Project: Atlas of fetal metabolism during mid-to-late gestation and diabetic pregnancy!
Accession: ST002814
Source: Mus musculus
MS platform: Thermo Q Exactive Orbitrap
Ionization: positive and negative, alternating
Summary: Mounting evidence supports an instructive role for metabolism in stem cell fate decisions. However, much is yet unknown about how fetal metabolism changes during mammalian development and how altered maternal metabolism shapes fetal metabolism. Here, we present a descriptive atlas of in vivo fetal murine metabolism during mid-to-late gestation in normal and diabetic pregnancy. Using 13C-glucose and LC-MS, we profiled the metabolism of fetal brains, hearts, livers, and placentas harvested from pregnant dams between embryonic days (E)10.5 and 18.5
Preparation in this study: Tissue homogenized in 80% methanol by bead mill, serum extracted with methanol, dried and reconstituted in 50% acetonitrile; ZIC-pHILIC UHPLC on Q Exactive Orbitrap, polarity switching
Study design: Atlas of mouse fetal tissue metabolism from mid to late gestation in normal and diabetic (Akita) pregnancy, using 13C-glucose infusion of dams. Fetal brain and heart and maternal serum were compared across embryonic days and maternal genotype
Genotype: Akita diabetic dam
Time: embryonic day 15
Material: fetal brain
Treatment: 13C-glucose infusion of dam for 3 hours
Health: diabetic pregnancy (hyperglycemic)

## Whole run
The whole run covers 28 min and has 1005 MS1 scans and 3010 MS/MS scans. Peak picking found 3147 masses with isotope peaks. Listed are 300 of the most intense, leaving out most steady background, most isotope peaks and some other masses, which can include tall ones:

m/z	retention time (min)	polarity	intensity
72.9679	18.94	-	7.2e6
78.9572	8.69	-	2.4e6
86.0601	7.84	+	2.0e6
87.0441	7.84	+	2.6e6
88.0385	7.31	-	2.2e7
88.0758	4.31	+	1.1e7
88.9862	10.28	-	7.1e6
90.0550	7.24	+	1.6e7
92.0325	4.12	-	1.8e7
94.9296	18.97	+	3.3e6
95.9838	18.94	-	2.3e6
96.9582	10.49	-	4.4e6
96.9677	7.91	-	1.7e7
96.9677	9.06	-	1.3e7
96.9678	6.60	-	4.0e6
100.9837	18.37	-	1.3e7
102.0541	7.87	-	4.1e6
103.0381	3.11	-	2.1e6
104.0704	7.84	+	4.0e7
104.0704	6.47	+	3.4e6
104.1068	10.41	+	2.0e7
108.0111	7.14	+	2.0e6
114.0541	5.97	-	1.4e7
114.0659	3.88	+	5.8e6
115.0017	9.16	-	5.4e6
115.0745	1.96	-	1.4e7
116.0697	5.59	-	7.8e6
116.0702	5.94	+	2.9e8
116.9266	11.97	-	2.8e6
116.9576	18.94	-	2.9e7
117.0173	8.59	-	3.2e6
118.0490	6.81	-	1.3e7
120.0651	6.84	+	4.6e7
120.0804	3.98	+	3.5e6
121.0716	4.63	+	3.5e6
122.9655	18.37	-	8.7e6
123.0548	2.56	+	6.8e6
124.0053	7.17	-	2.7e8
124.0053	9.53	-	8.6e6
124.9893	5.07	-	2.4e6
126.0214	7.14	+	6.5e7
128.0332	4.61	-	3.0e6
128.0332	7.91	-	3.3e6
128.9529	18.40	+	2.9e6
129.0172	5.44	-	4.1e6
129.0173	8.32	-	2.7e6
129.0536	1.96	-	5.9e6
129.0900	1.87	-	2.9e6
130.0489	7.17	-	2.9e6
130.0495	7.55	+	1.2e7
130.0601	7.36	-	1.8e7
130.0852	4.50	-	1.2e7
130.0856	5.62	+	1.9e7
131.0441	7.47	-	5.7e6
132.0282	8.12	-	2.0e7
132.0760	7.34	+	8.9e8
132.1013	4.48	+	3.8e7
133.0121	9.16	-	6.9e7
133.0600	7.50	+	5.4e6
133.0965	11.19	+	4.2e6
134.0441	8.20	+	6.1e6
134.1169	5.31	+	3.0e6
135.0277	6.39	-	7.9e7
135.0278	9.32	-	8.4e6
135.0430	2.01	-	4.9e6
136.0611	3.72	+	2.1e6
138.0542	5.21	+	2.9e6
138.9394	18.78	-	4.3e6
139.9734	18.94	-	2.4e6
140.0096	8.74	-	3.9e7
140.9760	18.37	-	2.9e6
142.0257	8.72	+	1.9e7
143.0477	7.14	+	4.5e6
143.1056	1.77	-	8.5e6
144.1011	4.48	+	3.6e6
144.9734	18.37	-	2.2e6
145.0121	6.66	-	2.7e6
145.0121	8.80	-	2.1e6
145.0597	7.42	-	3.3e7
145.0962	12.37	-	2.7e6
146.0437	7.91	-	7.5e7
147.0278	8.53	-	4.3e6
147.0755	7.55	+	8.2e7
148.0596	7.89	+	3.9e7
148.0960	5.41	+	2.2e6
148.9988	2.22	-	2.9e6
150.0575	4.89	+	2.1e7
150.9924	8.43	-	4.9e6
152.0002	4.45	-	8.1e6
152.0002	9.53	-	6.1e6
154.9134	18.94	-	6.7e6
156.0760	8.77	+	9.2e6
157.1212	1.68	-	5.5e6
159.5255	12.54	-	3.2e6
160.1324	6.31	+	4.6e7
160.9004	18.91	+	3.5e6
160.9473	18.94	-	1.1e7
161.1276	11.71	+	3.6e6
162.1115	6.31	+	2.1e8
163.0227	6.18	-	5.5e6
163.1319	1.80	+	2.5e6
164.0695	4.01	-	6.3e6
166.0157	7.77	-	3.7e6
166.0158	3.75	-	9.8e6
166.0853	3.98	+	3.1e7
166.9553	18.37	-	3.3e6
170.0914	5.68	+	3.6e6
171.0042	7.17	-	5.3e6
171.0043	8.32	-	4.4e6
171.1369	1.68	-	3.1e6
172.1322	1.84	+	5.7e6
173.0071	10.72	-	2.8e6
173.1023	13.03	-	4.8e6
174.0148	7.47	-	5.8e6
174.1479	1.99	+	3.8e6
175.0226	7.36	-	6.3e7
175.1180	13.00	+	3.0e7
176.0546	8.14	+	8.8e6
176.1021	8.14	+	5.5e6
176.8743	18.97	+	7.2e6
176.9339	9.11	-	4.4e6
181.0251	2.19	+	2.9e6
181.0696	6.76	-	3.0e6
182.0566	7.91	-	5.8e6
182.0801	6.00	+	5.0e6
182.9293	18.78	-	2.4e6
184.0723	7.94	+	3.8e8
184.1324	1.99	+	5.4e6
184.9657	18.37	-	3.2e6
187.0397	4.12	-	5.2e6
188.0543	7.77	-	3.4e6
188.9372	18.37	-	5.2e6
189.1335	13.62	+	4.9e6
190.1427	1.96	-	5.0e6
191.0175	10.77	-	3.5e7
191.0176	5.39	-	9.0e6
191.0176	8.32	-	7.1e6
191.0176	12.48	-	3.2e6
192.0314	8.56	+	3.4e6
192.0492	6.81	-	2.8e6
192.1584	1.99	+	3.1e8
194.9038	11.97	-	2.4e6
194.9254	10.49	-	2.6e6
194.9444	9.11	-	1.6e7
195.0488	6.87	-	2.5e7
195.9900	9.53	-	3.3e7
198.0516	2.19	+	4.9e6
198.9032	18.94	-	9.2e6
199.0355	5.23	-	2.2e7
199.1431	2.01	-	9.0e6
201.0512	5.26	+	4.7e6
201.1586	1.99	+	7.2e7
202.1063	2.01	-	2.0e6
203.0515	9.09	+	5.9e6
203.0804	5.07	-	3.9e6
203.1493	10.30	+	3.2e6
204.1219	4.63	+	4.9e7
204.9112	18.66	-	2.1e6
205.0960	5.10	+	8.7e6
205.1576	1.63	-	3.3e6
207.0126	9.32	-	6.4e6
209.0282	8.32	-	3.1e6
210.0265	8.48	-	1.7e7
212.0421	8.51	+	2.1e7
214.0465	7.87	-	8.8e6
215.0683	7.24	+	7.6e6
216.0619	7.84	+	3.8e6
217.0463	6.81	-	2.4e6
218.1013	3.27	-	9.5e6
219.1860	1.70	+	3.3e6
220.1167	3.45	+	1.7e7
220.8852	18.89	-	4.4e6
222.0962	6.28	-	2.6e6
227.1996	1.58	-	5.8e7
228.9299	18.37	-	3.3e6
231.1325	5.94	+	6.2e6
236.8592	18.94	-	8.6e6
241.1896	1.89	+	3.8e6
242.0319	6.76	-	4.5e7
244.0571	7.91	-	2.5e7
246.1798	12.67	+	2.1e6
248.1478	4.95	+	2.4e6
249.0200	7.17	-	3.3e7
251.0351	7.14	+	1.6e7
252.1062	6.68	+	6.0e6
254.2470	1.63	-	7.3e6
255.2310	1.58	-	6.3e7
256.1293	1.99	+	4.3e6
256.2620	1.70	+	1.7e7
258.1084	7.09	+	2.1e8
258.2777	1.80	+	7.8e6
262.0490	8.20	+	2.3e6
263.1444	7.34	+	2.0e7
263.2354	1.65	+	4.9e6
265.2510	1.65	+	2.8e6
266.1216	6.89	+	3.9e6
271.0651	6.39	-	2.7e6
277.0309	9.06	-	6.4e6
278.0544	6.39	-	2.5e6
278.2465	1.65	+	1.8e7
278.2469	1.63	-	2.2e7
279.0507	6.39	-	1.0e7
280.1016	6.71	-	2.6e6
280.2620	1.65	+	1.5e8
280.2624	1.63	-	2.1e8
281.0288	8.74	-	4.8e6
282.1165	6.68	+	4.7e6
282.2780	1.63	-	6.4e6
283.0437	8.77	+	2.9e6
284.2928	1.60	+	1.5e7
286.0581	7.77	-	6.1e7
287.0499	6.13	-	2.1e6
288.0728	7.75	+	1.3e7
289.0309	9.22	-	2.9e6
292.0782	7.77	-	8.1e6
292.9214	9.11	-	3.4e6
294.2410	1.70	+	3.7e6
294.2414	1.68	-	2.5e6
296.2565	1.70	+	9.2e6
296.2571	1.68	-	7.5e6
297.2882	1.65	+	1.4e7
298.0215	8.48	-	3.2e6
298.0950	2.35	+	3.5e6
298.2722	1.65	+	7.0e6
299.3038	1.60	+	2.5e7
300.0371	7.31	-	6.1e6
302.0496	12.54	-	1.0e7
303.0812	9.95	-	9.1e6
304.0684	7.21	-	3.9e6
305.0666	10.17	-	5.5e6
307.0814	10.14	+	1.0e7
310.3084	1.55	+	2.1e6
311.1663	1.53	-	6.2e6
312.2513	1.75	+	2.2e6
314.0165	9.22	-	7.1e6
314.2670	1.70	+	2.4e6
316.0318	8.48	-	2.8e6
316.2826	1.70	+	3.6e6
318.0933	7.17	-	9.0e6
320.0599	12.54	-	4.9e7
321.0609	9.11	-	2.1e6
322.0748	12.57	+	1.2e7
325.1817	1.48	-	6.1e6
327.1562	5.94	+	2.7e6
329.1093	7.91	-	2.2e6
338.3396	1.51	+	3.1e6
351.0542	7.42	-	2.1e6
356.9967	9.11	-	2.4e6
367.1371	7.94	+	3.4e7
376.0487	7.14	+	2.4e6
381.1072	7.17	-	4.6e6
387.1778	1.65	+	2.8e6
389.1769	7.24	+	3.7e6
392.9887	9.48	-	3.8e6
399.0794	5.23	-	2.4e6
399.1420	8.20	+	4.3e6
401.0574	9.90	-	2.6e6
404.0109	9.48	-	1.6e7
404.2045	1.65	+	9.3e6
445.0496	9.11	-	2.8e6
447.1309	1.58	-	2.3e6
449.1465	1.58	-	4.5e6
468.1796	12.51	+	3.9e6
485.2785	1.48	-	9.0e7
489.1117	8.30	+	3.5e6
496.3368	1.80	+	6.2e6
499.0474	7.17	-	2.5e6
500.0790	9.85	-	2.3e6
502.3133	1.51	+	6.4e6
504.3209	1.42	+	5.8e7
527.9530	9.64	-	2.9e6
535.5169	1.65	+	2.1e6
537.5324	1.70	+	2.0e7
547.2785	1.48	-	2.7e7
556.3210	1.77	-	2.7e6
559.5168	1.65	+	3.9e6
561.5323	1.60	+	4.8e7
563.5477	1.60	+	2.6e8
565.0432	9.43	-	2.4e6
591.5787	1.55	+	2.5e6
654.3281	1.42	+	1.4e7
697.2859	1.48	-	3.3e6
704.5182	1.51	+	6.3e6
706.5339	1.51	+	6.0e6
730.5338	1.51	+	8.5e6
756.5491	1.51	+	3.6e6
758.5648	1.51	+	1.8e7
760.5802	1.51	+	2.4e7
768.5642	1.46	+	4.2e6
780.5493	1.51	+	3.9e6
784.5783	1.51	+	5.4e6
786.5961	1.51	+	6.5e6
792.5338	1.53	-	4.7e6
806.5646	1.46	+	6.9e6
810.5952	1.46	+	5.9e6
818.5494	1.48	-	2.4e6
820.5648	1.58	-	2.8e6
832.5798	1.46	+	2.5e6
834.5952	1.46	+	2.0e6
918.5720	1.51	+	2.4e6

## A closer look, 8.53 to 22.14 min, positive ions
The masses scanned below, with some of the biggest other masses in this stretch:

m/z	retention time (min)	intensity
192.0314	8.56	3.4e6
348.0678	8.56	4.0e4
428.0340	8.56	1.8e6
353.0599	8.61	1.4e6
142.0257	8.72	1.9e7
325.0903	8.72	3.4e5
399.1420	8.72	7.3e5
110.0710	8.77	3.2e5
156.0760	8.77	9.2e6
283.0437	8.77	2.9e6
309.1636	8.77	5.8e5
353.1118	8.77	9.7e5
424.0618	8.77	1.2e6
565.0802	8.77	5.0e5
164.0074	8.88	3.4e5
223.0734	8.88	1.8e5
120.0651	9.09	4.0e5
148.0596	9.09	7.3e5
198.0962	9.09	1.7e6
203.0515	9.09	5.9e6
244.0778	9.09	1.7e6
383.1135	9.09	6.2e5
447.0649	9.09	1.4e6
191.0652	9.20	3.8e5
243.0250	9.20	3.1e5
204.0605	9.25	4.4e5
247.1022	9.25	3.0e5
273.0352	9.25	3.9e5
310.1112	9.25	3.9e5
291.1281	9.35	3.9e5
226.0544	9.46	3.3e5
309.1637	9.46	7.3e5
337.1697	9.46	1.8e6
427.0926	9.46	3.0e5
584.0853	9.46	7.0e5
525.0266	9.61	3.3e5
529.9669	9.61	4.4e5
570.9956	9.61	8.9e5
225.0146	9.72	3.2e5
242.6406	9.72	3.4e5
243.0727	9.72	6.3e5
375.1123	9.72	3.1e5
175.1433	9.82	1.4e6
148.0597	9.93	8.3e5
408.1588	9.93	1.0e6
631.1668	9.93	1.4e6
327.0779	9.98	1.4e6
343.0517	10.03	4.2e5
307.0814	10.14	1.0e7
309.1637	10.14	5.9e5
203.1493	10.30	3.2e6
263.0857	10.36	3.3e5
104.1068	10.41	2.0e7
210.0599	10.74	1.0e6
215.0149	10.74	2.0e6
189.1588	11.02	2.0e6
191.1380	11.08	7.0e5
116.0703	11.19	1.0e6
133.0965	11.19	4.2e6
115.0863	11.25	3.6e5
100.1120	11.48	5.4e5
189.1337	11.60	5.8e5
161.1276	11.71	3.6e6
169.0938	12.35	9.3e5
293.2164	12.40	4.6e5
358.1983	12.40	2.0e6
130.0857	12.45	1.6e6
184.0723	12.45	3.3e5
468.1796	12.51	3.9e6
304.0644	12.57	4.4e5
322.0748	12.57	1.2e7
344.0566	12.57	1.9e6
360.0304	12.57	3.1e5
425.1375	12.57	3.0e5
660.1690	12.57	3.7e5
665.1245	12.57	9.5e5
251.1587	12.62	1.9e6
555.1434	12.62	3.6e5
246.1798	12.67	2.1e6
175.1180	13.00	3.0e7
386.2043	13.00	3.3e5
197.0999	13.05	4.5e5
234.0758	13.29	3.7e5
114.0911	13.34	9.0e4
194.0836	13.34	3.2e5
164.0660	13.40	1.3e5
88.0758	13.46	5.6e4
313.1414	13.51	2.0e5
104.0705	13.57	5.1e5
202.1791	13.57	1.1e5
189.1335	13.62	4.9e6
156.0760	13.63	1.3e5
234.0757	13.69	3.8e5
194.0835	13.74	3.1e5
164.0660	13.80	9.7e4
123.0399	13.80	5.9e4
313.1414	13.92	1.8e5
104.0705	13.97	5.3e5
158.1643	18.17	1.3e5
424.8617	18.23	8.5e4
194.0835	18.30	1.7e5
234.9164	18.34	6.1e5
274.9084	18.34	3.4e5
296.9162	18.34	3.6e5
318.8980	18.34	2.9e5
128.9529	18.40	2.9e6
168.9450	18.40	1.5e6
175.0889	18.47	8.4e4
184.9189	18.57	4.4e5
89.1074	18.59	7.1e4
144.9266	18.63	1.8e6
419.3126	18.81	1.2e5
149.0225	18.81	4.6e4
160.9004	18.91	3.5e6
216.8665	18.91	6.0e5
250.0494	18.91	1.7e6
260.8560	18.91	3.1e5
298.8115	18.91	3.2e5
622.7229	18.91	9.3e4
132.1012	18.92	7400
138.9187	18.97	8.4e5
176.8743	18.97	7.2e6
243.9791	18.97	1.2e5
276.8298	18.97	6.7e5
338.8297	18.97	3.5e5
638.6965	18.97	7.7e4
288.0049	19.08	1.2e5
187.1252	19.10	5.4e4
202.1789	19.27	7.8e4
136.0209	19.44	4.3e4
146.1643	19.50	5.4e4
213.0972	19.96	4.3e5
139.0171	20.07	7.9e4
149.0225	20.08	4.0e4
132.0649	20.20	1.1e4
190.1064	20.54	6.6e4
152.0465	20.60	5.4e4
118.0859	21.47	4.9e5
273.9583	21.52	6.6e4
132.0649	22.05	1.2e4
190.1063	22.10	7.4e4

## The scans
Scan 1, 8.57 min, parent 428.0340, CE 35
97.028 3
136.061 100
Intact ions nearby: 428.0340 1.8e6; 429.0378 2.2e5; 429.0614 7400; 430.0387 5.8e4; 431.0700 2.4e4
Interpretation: [M+H]+ of C10H15N5O10P2; best candidate, uncertain: Adenosine 5'-diphosphate, Nc1ncnc2c1ncn2C1OC(COP(=O)(O)OP(=O)(O)O)C(O)C1O. Class: Purine nucleotides.
Peak formulas, by exact mass: 136.061: C5H6N5+
Possible structures for C10H15N5O10P2 [M+H]+ (probability): Adenosine 5'-diphosphate, Nc1ncnc2c1ncn2C1OC(COP(=O)(O)OP(=O)(O)O)C(O)C1O 0.69; Adenosine 3',5'-diphosphate, Nc1ncnc2c1ncn2C1OC(COP(=O)(O)O)C(OP(=O)(O)O)C1O 0.05; not listed 0.26

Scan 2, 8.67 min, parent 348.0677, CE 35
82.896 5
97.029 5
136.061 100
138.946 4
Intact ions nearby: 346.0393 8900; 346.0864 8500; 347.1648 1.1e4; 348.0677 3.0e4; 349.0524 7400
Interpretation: Ion C10H15N5O7P+, likely [M+H]+ of C10H14N5O7P; structure open.
Peak formulas, by exact mass: 97.029: C5H5O2+
Possible structures for C10H14N5O7P [M+H]+ (probability): adenosine 5'-monophosphate, Nc1ncnc2c1ncn2C1OC(COP(=O)(O)O)C(O)C1O 0.44; 2'-Adenylic acid, Nc1ncnc2c1ncn2C1OC(CO)C(O)C1OP(=O)(O)O 0.05; Alpha-adenosine monophosphate, Nc1ncnc2ncn(C3OC(COP(=O)(O)O)C(O)C3O)c12 0.03; not listed 0.48

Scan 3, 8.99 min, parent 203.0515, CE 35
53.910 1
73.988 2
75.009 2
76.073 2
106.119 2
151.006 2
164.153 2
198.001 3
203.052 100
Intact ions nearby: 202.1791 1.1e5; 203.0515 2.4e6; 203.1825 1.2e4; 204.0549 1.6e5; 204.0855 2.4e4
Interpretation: Ion formula probably C6H12NaO6+. Another ion of the same compound would help confirm this.

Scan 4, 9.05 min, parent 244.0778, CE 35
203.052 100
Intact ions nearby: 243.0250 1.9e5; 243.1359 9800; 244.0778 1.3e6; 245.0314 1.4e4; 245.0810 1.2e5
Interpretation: Formula candidates: C14H14NOS+, score 0.66; C8H15NNaO6+, score 0.08. If right, neutral C14H13NOS, [M+H]+. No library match.

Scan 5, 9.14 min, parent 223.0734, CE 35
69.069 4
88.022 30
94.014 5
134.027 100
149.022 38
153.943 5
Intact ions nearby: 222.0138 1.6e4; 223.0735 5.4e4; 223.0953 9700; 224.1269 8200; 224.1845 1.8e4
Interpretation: Likely Cystathionine, NC(CCSCC(N)C(=O)O)C(=O)O (C7H14N2O4S, [M+H]+).
Peak formulas, by exact mass: 69.069: C5H9+ (C2H6N2O4S lost); 88.022: C3H6NS+ (C4H9NO4 lost); 94.014: CH4NO4+ (C6H11NS lost); 134.027: C4H8NO2S+ (C3H7NO2 lost)
Possible structures for C7H14N2O4S [M+H]+ (probability): Cystathionine, NC(CCSCC(N)C(=O)O)C(=O)O 0.85; not listed 0.15

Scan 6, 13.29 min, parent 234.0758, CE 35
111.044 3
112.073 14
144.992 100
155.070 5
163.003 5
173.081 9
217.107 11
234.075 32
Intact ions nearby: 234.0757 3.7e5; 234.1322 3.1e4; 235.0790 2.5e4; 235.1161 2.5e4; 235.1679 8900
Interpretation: [M+Na]+ of C7H17NO4S; best candidate, uncertain: C[N+](C)(CCO)CCCS(=O)(=O)[O-].
Peak formulas, by exact mass: 112.073: C4H11NNaO+ (C3H6O3S lost); 144.992: C3H6NaO3S+ (C4H11NO lost); 163.003: C3H8NaO4S+ (C4H9N lost); 234.075: precursor
Possible structures for C7H17NO4S [M+Na]+ (probability): C[N+](C)(CCO)CCCS(=O)(=O)[O-] 0.59; not listed 0.41

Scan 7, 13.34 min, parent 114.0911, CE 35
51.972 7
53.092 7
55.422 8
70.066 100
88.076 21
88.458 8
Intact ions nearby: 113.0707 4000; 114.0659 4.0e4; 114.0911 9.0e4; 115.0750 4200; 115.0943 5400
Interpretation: The ion is C6H12NO+.
Peak formulas, by exact mass: 70.066: C4H8N+ (C2H4O lost); 88.076: C4H10NO+ (C2H2 lost)
Possible structures for C6H11NO [M+H]+ (probability): 2,4,5-trimethyl-2,5-dihydro-1,3-oxazole, CC1=NC(C)OC1C 0.26; not listed 0.74

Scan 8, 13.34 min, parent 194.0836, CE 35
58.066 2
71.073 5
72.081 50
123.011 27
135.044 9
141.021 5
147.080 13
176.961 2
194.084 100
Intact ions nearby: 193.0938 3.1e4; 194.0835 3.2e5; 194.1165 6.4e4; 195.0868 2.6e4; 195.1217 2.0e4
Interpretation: Ion formula probably C7H16NO3S+.
Peak formulas, by exact mass: 72.081: C4H10N+ (C3H6O3S lost); 123.011: C3H7O3S+ (C4H9N lost); 194.084: precursor

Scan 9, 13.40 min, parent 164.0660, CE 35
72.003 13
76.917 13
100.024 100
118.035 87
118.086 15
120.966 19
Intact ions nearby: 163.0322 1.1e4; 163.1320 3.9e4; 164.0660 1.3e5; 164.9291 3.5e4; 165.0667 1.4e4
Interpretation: Likely magnesium adduct ion: MgC6H10N3O+. A better scan would help confirm this.

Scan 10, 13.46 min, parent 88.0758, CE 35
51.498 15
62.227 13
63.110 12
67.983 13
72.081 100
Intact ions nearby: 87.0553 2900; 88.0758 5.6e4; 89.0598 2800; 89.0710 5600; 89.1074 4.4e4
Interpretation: Ion formula probably C4H10NO+.

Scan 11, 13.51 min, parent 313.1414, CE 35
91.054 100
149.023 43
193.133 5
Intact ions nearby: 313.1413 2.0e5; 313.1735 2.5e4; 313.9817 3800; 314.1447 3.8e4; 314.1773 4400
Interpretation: [M+H]+ of C19H20O4; probably Benzyl butyl phthalate, CCCCOC(=O)c1ccccc1C(=O)OCc1ccccc1 or a near isomer. Class: Benzene and substituted derivatives.
Peak formulas, by exact mass: 91.054: C7H7+; 149.023: C8H5O3+ (C11H16O lost)

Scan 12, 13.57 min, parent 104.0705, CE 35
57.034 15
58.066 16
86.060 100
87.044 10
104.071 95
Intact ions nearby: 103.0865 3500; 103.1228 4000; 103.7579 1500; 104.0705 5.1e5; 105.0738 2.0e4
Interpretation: [M+H]+ of C4H9NO2; best candidate, uncertain: 3-aminoisobutanoic acid, CC(CN)C(=O)O.
Peak formulas, by exact mass: 57.034: C3H5O+ (CH5NO lost); 58.066: C3H8N+ (CH2O2 lost); 86.060: C4H8NO+ (H2O lost); 87.044: C4H7O2+ (NH3 lost); 104.071: precursor
Possible structures for C4H9NO2 [M+H]+ (probability): 3-aminoisobutanoic acid, CC(CN)C(=O)O 0.62; not listed 0.38

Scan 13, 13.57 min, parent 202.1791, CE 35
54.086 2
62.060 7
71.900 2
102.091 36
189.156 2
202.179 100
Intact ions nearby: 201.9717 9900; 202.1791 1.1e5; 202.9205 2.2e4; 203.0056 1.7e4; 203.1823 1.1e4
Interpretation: Likely 4-Hydroxy-1-(2-hydroxyethyl)-2,2,6,6-tetramethylpiperidine, CC1(C)CC(O)CC(C)(C)N1CCO (C11H23NO2, [M+H]+).
Peak formulas, by exact mass: 62.060: C2H8NO+ (C9H16O lost); 102.091: C5H12NO+ (C6H12O lost); 202.179: precursor
Possible structures for C11H23NO2 [M+H]+ (probability): 4-Hydroxy-1-(2-hydroxyethyl)-2,2,6,6-tetramethylpiperidine, CC1(C)CC(O)CC(C)(C)N1CCO 0.77; not listed 0.23

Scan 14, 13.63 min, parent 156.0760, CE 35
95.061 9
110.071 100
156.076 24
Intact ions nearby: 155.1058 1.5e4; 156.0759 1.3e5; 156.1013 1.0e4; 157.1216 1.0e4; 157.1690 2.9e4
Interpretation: Ion C6H10N3O2+, likely [M+H]+ of C6H9N3O2; structure open.
Peak formulas, by exact mass: 95.061: C5H7N2+ (CH3NO2 lost); 110.071: C5H8N3+ (CH2O2 lost); 156.076: precursor
Possible structures for C6H9N3O2 [M+H]+ (probability): histidine, NC(Cc1c[nH]cn1)C(=O)O 0.33; 3-Imidazolyl-alanine, NC(Cc1ncc[nH]1)C(=O)O 0.06; Cc1ncc(N)n1CC(=O)O (in silico) 0.03; not listed 0.58

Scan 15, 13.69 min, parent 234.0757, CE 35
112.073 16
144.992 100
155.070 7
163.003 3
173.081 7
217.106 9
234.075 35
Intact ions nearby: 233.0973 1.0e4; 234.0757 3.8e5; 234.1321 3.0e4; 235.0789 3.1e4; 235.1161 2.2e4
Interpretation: [M+Na]+ of C7H17NO4S; best candidate, uncertain: C[N+](C)(CCO)CCCS(=O)(=O)[O-].
Peak formulas, by exact mass: 112.073: C4H11NNaO+ (C3H6O3S lost); 144.992: C3H6NaO3S+ (C4H11NO lost); 234.075: precursor
Possible structures for C7H17NO4S [M+Na]+ (probability): C[N+](C)(CCO)CCCS(=O)(=O)[O-] 0.59; not listed 0.41

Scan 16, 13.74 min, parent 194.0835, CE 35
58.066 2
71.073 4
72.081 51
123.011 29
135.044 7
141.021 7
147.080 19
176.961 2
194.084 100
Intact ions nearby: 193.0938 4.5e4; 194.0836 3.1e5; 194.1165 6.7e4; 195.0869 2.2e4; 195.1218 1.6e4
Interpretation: Ion formula probably C7H16NO3S+.
Peak formulas, by exact mass: 72.081: C4H10N+ (C3H6O3S lost); 123.011: C3H7O3S+ (C4H9N lost); 194.084: precursor

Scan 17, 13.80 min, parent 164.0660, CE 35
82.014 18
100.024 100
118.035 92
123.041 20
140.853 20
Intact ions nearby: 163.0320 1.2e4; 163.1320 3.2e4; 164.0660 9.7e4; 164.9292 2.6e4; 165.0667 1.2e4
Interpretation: Likely magnesium adduct ion: MgC6H10N3O+.

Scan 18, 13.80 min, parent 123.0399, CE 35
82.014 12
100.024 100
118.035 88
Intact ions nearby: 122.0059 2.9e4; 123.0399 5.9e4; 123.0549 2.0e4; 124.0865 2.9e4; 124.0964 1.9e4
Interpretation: Likely magnesium adduct ion: MgC4H7N2O+.

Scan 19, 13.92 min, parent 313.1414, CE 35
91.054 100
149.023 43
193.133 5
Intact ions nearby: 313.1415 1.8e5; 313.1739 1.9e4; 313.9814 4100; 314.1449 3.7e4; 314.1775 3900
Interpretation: [M+H]+ of C19H20O4; probably Benzyl butyl phthalate, CCCCOC(=O)c1ccccc1C(=O)OCc1ccccc1 or a near isomer.
Peak formulas, by exact mass: 91.054: C7H7+; 149.023: C8H5O3+ (C11H16O lost)

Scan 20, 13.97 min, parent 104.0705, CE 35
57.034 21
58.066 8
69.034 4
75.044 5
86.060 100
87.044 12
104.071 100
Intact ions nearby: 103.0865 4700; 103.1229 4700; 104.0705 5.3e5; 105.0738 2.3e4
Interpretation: [M+H]+ of C4H9NO2; best candidate, uncertain: 3-aminoisobutanoic acid, CC(CN)C(=O)O.
Peak formulas, by exact mass: 57.034: C3H5O+ (CH5NO lost); 58.066: C3H8N+ (CH2O2 lost); 75.044: C3H7O2+ (CH3N lost); 86.060: C4H8NO+ (H2O lost); 87.044: C4H7O2+ (NH3 lost); 104.071: precursor
Possible structures for C4H9NO2 [M+H]+ (probability): 3-aminoisobutanoic acid, CC(CN)C(=O)O 0.62; not listed 0.38

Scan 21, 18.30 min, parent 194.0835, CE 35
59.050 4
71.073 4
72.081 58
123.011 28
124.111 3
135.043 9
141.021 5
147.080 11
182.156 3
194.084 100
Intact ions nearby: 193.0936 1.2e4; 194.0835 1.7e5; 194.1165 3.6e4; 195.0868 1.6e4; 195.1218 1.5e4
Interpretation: Ion formula probably C7H16NO3S+.
Peak formulas, by exact mass: 59.050: C3H7O+ (C4H9NO2S lost); 72.081: C4H10N+ (C3H6O3S lost); 123.011: C3H7O3S+ (C4H9N lost); 194.084: precursor

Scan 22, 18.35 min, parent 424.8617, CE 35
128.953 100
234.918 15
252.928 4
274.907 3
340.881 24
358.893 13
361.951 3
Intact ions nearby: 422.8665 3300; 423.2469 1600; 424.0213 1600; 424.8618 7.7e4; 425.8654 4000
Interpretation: Likely inorganic or metal-containing ion.

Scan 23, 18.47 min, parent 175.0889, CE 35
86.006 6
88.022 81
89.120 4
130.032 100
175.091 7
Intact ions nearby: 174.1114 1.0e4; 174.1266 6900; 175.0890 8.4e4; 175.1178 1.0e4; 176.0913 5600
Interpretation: [M+H]+ of C7H14N2OS; best candidate, uncertain: N,N-dimethylmorpholine-4-carbothioamide, CN(C)C(=S)N1CCOCC1.
Peak formulas, by exact mass: 86.006: C3H4NS+ (C4H11NO lost); 88.022: C3H6NS+ (C4H9NO lost); 130.032: C5H8NOS+ (C2H7N lost); 175.091: precursor
Possible structures for C7H14N2OS [M+H]+ (probability): N,N-dimethylmorpholine-4-carbothioamide, CN(C)C(=S)N1CCOCC1 0.59; not listed 0.41

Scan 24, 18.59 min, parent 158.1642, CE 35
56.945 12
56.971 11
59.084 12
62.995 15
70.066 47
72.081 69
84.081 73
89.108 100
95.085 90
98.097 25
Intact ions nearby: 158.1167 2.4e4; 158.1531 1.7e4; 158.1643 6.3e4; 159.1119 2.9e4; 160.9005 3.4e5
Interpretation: Ion C8H20N3+, likely [M+H]+ of C8H19N3; structure open. Class: Organonitrogen compounds. A better scan would help confirm this.
Peak formulas, by exact mass: 70.066: C4H8N+ (C4H12N2 lost); 72.081: C4H10N+ (C4H10N2 lost); 84.081: C5H10N+ (C3H10N2 lost); 89.108: C4H13N2+ (C4H7N lost); 98.097: C6H12N+ (C2H8N2 lost)
Possible structures for C8H19N3 [M+H]+ (probability): NCC=CCNCCCCN (in silico) 0.14; CNCCCNCC=CCN (in silico) 0.03; not listed 0.83

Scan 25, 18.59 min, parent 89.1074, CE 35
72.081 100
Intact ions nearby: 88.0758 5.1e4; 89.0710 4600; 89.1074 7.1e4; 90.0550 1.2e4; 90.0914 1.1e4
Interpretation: Ion formula probably C4H13N2+.
Peak formulas, by exact mass: 72.081: C4H10N+ (NH3 lost)
Possible structures for C4H12N2 [M+H]+ (probability): Putrescine, NCCCCN 0.14; 1,1-Dimethylethylenediamine, CN(C)CCN 0.05; N-Ethylethylenediamine, CCNCCN 0.03; not listed 0.78

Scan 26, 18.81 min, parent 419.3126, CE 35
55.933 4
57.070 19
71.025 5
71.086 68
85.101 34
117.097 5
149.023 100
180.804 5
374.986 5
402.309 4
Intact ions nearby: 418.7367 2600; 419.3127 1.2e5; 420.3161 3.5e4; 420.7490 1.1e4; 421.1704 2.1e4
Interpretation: Ion C26H43O4+, likely [M+H]+ of C26H42O4; structure open.
Peak formulas, by exact mass: 57.070: C4H9+; 71.086: C5H11+; 85.101: C6H13+; 149.023: C8H5O3+

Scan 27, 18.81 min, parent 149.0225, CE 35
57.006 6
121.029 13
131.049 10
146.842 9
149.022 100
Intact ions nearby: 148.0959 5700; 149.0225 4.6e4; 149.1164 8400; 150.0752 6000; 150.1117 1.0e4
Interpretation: Ion formula probably C8H5O3+.

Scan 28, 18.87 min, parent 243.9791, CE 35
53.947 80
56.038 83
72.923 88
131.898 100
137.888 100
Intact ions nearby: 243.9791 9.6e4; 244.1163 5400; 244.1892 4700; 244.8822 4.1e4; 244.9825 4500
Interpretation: Likely inorganic or metal-containing ion.

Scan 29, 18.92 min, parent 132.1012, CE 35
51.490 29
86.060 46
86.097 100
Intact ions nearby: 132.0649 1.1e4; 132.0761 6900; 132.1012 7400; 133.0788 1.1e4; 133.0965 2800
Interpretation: Ion C6H14NO2+, likely [M+H]+ of C6H13NO2; structure open. A better scan would help confirm this. The spectrum may be mixed.
Peak formulas, by exact mass: 86.060: C4H8NO+ (C2H6O lost); 86.097: C5H12N+ (CH2O2 lost)
Possible structures for C6H13NO2 [M+H]+ (probability): Leucine, CC(C)CC(N)C(=O)O 0.25; Isoleucine, CCC(C)C(N)C(=O)O 0.05; not listed 0.70

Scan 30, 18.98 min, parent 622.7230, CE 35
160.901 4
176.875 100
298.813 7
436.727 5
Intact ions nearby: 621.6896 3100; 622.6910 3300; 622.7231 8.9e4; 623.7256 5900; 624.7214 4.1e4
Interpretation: Likely inorganic or metal-containing ion.

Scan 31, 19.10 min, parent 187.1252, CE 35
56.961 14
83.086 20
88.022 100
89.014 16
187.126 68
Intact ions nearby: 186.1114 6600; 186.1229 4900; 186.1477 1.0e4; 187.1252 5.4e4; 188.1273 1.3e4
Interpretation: Ion formula probably C9H19N2S+.
Peak formulas, by exact mass: 83.086: C6H11+ (C3H8N2S lost); 88.022: C3H6NS+ (C6H13N lost); 187.126: precursor
Possible structures for C9H18N2S [M+H]+ (probability): 3-butyl-2,3,6,7-tetrahydro-1,4-thiazepin-5-amine, CCCCC1CSCCC(N)=N1 0.04; 3-(2-methylpropyl)-2,3,6,7-tetrahydro-1,4-thiazepin-5-amine, CC(C)CC1CSCCC(N)=N1 0.03; CSCC(N)=NC1CCCCC1 (in silico) 0.03; not listed 0.90

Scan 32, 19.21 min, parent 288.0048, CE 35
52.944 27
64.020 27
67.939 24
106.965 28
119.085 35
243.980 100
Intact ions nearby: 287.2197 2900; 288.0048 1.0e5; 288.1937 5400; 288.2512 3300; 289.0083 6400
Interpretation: Likely inorganic or metal-containing ion.

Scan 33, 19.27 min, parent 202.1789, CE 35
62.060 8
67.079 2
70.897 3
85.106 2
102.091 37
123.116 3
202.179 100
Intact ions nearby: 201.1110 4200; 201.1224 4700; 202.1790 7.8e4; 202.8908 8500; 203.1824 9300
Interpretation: Likely 4-Hydroxy-1-(2-hydroxyethyl)-2,2,6,6-tetramethylpiperidine, CC1(C)CC(O)CC(C)(C)N1CCO (C11H23NO2, [M+H]+).
Peak formulas, by exact mass: 62.060: C2H8NO+ (C9H16O lost); 102.091: C5H12NO+ (C6H12O lost); 123.116: C9H15+; 202.179: precursor
Possible structures for C11H23NO2 [M+H]+ (probability): 4-Hydroxy-1-(2-hydroxyethyl)-2,2,6,6-tetramethylpiperidine, CC1(C)CC(O)CC(C)(C)N1CCO 0.77; 1-(2-hydroxyethyl)-2,2,5,6-tetramethylpiperidin-4-ol, CC1C(O)CC(C)(C)N(CCO)C1C 0.04; 1-(2-hydroxyethyl)-2,2,5,5-tetramethylpiperidin-4-ol, CC1(C)CN(CCO)C(C)(C)CC1O 0.04; not listed 0.15

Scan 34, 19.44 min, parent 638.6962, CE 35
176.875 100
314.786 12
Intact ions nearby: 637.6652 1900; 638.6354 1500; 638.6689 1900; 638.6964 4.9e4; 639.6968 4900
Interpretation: Likely inorganic or metal-containing ion.

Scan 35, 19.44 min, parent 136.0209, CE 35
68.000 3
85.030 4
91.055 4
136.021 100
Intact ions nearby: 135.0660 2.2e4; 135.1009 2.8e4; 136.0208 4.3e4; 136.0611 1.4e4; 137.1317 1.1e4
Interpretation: Ion formula probably C7H6NS+.

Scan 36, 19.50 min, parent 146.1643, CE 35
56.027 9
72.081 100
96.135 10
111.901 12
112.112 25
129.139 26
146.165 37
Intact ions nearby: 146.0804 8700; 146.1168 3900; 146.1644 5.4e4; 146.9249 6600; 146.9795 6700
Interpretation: [M+H]+ of C7H19N3; probably spermidine, NCCCCNCCCN or a near isomer. Class: Organonitrogen compounds.
Peak formulas, by exact mass: 72.081: C4H10N+ (C3H10N2 lost); 129.139: C7H17N2+ (NH3 lost); 146.165: precursor
Possible structures for C7H19N3 [M+H]+ (probability): spermidine, NCCCCNCCCN 0.44; not listed 0.56

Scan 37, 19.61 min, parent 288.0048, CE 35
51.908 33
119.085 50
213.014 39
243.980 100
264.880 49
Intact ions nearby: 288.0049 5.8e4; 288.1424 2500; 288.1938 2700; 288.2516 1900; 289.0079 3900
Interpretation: Likely inorganic or metal-containing ion.

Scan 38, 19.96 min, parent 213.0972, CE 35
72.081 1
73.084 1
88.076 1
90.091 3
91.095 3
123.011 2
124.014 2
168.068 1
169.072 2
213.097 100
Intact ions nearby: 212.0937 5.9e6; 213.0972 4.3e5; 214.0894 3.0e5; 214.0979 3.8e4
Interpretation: The ion is C7H18NO4S+. The selected precursor is its M+1 isotope peak.

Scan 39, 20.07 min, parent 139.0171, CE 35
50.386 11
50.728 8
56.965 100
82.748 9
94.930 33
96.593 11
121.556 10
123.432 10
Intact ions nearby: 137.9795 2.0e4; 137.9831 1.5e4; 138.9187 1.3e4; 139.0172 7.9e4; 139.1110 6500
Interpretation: Likely inorganic or metal-containing ion.

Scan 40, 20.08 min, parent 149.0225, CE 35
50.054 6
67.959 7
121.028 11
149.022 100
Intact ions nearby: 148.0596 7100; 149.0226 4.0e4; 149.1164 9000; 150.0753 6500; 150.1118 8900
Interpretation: Ion formula probably C8H5O3+.

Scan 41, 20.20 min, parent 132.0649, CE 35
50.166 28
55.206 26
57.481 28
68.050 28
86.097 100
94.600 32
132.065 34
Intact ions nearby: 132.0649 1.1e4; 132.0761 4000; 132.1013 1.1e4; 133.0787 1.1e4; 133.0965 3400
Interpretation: The ion is C5H10NO3+. A better scan would help confirm this. Some main peaks are unassigned, so the spectrum may be mixed. The spectrum may be mixed.

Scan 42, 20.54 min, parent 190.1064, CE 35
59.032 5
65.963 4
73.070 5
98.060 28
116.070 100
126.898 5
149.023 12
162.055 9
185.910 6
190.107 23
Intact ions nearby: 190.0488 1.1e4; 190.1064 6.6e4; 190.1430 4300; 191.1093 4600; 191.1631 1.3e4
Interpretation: The ion is C8H16NO4+. A better scan would help confirm this.
Peak formulas, by exact mass: 98.060: C5H8NO+ (C3H8O3 lost); 116.070: C5H10NO2+ (C3H6O2 lost); 190.107: precursor

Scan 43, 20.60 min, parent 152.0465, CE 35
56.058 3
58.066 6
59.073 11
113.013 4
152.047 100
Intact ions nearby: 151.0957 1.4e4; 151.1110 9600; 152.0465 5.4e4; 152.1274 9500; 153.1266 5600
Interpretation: Ion C6H11KNO+, likely [M+K]+ of C6H11NO; structure open. Another ion of the same compound would help confirm this.
Peak formulas, by exact mass: 58.066: C3H8N+ (C3H3KO lost); 152.047: precursor

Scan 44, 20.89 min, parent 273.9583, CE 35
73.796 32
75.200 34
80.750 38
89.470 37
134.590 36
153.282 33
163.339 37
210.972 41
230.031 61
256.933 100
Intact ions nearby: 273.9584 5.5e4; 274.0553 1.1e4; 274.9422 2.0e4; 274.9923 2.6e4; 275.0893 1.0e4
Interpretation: Ion formula probably C12H4Cl2FNNa+. A better scan would help confirm this. Some main peaks are unassigned, so the spectrum may be mixed.

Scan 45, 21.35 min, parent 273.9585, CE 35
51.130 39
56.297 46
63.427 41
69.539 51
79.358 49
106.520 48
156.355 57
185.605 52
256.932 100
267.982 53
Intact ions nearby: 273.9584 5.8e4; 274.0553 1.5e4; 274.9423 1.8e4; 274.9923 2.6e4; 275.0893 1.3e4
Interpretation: Ion formula probably C12H4Cl2FNNa+. A better scan would help confirm this. Some main peaks are unassigned, so the spectrum may be mixed.

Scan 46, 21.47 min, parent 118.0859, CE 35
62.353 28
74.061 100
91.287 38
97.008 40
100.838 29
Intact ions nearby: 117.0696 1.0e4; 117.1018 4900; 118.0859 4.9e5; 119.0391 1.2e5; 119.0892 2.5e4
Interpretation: The ion is C5H12NO2+. A better scan would help confirm this. Some main peaks are unassigned, so the spectrum may be mixed.

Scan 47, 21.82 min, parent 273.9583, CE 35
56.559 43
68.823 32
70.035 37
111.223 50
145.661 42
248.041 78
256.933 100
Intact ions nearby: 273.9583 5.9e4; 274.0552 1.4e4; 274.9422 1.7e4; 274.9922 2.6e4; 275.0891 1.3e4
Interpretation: Ion formula probably C5H6ClN5NaOS2+. A better scan would help confirm this. Some main peaks are unassigned, so the spectrum may be mixed.

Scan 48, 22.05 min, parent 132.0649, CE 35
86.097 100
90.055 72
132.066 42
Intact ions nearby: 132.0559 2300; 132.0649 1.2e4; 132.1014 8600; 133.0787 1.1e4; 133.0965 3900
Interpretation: Ion C5H10NO3+, likely [M+H]+ of C5H9NO3; structure open. The spectrum may be mixed.

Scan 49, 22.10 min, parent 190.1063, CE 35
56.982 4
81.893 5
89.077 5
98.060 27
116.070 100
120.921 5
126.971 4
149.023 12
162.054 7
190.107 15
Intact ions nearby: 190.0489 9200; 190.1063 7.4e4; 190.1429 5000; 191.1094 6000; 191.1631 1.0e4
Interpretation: The ion is C8H16NO4+. A better scan would help confirm this.
Peak formulas, by exact mass: 98.060: C5H8NO+ (C3H8O3 lost); 116.070: C5H10NO2+ (C3H6O2 lost); 190.107: precursor

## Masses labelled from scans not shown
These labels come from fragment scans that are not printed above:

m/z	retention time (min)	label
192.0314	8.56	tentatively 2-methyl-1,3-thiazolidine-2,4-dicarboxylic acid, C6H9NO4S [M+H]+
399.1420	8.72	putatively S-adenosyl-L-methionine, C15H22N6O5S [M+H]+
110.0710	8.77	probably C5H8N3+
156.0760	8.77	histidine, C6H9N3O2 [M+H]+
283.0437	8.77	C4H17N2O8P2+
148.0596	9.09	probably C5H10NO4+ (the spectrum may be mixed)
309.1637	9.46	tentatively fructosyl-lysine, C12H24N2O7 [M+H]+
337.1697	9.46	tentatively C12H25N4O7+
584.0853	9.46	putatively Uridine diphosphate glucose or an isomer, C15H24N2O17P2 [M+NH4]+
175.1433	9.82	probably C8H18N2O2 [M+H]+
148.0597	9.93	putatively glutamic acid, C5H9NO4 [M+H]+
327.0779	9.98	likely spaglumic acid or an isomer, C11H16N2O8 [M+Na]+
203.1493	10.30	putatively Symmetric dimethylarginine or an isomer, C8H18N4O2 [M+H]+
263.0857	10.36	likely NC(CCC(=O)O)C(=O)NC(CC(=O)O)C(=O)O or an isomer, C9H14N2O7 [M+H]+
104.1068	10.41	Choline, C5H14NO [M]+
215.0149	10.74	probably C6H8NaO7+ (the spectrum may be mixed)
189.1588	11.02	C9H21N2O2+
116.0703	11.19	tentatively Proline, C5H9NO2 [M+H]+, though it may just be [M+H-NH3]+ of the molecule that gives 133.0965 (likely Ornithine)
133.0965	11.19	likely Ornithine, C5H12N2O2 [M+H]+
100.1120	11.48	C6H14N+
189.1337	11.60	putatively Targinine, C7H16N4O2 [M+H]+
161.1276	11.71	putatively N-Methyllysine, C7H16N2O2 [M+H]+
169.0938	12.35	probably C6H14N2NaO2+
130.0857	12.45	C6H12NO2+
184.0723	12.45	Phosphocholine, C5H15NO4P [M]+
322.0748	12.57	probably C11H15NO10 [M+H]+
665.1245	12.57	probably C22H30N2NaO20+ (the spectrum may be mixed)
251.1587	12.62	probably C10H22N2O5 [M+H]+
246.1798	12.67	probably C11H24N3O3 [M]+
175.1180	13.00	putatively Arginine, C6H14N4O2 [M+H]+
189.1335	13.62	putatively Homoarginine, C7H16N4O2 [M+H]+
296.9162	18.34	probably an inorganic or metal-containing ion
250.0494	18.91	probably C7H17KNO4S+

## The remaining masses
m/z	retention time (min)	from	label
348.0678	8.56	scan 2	probably C10H14N5O7P [M+H]+
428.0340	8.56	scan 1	tentatively Adenosine 5'-diphosphate, C10H15N5O10P2 [M+H]+
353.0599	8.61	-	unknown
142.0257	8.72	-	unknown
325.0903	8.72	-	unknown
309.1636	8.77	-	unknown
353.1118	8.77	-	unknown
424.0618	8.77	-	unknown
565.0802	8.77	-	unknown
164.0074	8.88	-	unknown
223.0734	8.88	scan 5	likely Cystathionine, C7H14N2O4S [M+H]+
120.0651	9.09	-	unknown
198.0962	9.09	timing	probably [M+NH4]+ of the molecule that gives 203.0515 (tentatively C6H12O6)
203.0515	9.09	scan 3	tentatively C6H12NaO6+, which with 198.0962 and 383.1135 fits [M+Na]+ of C6H12O6
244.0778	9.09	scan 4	unknown
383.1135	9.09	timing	probably [2M+Na]+ of the molecule that gives 203.0515 (tentatively C6H12O6)
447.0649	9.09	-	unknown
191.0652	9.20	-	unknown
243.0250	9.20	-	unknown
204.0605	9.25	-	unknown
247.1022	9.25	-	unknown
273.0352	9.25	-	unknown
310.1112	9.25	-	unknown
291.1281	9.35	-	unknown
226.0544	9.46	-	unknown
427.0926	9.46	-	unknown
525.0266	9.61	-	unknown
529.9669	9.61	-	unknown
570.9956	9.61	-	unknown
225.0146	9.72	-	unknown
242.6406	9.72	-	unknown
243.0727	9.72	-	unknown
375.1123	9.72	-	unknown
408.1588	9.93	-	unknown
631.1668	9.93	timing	probably [2M+Na]+ of the molecule that gives 327.0779 (likely spaglumic acid or an isomer)
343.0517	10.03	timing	probably [M+K]+ of the molecule that gives 327.0779 (likely spaglumic acid or an isomer)
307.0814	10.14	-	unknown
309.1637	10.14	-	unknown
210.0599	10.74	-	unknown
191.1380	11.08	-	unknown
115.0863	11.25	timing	probably [M+H-H2O]+ of the molecule that gives 133.0965 (likely Ornithine)
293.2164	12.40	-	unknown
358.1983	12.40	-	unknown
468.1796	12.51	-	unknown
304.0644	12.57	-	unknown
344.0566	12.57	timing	probably [M+Na]+ of the molecule that gives 322.0748 (C11H15NO10)
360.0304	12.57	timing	probably [M+K]+ of the molecule that gives 322.0748 (C11H15NO10)
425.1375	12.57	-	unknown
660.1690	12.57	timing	probably [2M+NH4]+ of the molecule that gives 322.0748 (C11H15NO10)
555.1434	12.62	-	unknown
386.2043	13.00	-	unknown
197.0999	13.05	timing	probably [M+Na]+ of the molecule that gives 175.1180 (putatively Arginine)
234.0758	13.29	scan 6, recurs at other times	tentatively C[N+](C)(CCO)CCCS(=O)(=O)[O-], C7H17NO4S [M+Na]+, usually a lab contaminant (perhaps background, or a peak's tail)
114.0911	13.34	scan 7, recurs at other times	C6H12NO+ (perhaps background, or a peak's tail)
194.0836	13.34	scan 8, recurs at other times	tentatively C7H16NO3S+ (perhaps background, or a peak's tail)
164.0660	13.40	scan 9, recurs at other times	probably a magnesium adduct ion (perhaps background, or a peak's tail)
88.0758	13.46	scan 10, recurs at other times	tentatively C4H10NO+ (perhaps background, or a peak's tail)
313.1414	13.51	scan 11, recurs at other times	likely Benzyl butyl phthalate or an isomer, C19H20O4 [M+H]+, usually a lab contaminant (perhaps background, or a peak's tail)
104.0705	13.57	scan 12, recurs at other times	tentatively 3-aminoisobutanoic acid, C4H9NO2 [M+H]+ (perhaps background, or a peak's tail)
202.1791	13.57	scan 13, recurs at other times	likely 4-Hydroxy-1-(2-hydroxyethyl)-2,2,6,6-tetramethylpiperidine, C11H23NO2 [M+H]+, usually a lab contaminant (perhaps background, or a peak's tail)
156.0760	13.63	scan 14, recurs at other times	probably C6H9N3O2 [M+H]+ (perhaps background, or a peak's tail)
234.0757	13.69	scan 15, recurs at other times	tentatively C[N+](C)(CCO)CCCS(=O)(=O)[O-], C7H17NO4S [M+Na]+, usually a lab contaminant (perhaps background, or a peak's tail)
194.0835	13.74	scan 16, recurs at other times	tentatively C7H16NO3S+ (perhaps background, or a peak's tail)
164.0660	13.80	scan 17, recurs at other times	probably a magnesium adduct ion (perhaps background, or a peak's tail)
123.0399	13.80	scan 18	probably a magnesium adduct ion
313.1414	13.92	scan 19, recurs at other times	likely Benzyl butyl phthalate or an isomer, C19H20O4 [M+H]+, usually a lab contaminant (perhaps background, or a peak's tail)
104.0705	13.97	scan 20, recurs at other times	tentatively 3-aminoisobutanoic acid, C4H9NO2 [M+H]+ (perhaps background, or a peak's tail)
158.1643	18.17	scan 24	probably C8H19N3 [M+H]+
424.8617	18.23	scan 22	probably an inorganic or metal-containing ion
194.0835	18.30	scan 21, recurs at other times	tentatively C7H16NO3S+ (perhaps background, or a peak's tail)
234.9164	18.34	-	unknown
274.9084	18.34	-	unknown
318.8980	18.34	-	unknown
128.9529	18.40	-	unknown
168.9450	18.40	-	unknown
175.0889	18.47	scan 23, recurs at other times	tentatively N,N-dimethylmorpholine-4-carbothioamide, C7H14N2OS [M+H]+ (perhaps background, or a peak's tail)
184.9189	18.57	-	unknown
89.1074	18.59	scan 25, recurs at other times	tentatively C4H13N2+ (perhaps background, or a peak's tail)
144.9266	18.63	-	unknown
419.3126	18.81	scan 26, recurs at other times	probably C26H42O4 [M+H]+ (perhaps background, or a peak's tail)
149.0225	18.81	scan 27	tentatively C8H5O3+
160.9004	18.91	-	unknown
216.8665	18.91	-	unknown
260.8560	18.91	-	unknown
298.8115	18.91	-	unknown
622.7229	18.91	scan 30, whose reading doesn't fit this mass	unknown
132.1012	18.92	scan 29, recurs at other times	probably C6H13NO2 [M+H]+ (the spectrum may be mixed) (perhaps background, or a peak's tail)
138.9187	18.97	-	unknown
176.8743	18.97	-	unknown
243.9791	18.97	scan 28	probably an inorganic or metal-containing ion
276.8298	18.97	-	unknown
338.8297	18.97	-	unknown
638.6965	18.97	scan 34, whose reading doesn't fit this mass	unknown
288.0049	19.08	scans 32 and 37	probably an inorganic or metal-containing ion
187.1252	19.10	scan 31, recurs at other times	tentatively C9H19N2S+ (perhaps background, or a peak's tail)
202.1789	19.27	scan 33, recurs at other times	likely 4-Hydroxy-1-(2-hydroxyethyl)-2,2,6,6-tetramethylpiperidine, C11H23NO2 [M+H]+, usually a lab contaminant (perhaps background, or a peak's tail)
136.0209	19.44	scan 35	tentatively C7H6NS+
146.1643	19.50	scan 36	likely spermidine or an isomer, C7H19N3 [M+H]+
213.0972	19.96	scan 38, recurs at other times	perhaps an isotope peak of C7H18NO4S+ (perhaps background, or a peak's tail)
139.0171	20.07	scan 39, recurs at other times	probably an inorganic or metal-containing ion (perhaps background, or a peak's tail)
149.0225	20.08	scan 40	tentatively C8H5O3+
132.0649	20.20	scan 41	probably C5H10NO3+ (the spectrum may be mixed)
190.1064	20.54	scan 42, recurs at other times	probably C8H16NO4+ (perhaps background, or a peak's tail)
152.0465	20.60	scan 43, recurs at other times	probably C6H11NO [M+K]+ (perhaps background, or a peak's tail)
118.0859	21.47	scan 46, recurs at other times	probably C5H12NO2+ (the spectrum may be mixed) (perhaps background, or a peak's tail)
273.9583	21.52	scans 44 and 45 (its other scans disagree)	tentatively C12H4Cl2FNNa+ (the spectrum may be mixed)
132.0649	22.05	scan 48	probably C5H9NO3 [M+H]+ (the spectrum may be mixed)
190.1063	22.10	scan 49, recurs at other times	probably C8H16NO4+ (perhaps background, or a peak's tail)

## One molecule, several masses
- At 9.09 min, 3 masses probably come from one molecule, C6H12O6: 203.0515 [M+Na]+, 198.0962 [M+NH4]+ and 383.1135 [2M+Na]+.
- At 9.98 min, 3 masses probably come from one molecule, likely spaglumic acid or an isomer (C11H16N2O8): 327.0779 [M+Na]+, 343.0517 [M+K]+ and 631.1668 [2M+Na]+.
- At 11.19 min, 2 masses probably come from one molecule, likely Ornithine (C5H12N2O2): 133.0965 [M+H]+ and 115.0863 [M+H-H2O]+.
- At 12.57 min, 4 masses probably come from one molecule, C11H15NO10: 322.0748 [M+H]+, 344.0566 [M+Na]+, 360.0304 [M+K]+ and 660.1690 [2M+NH4]+.
- At 13.00 min, 2 masses probably come from one molecule, putatively Arginine (C6H14N4O2): 175.1180 [M+H]+ and 197.0999 [M+Na]+.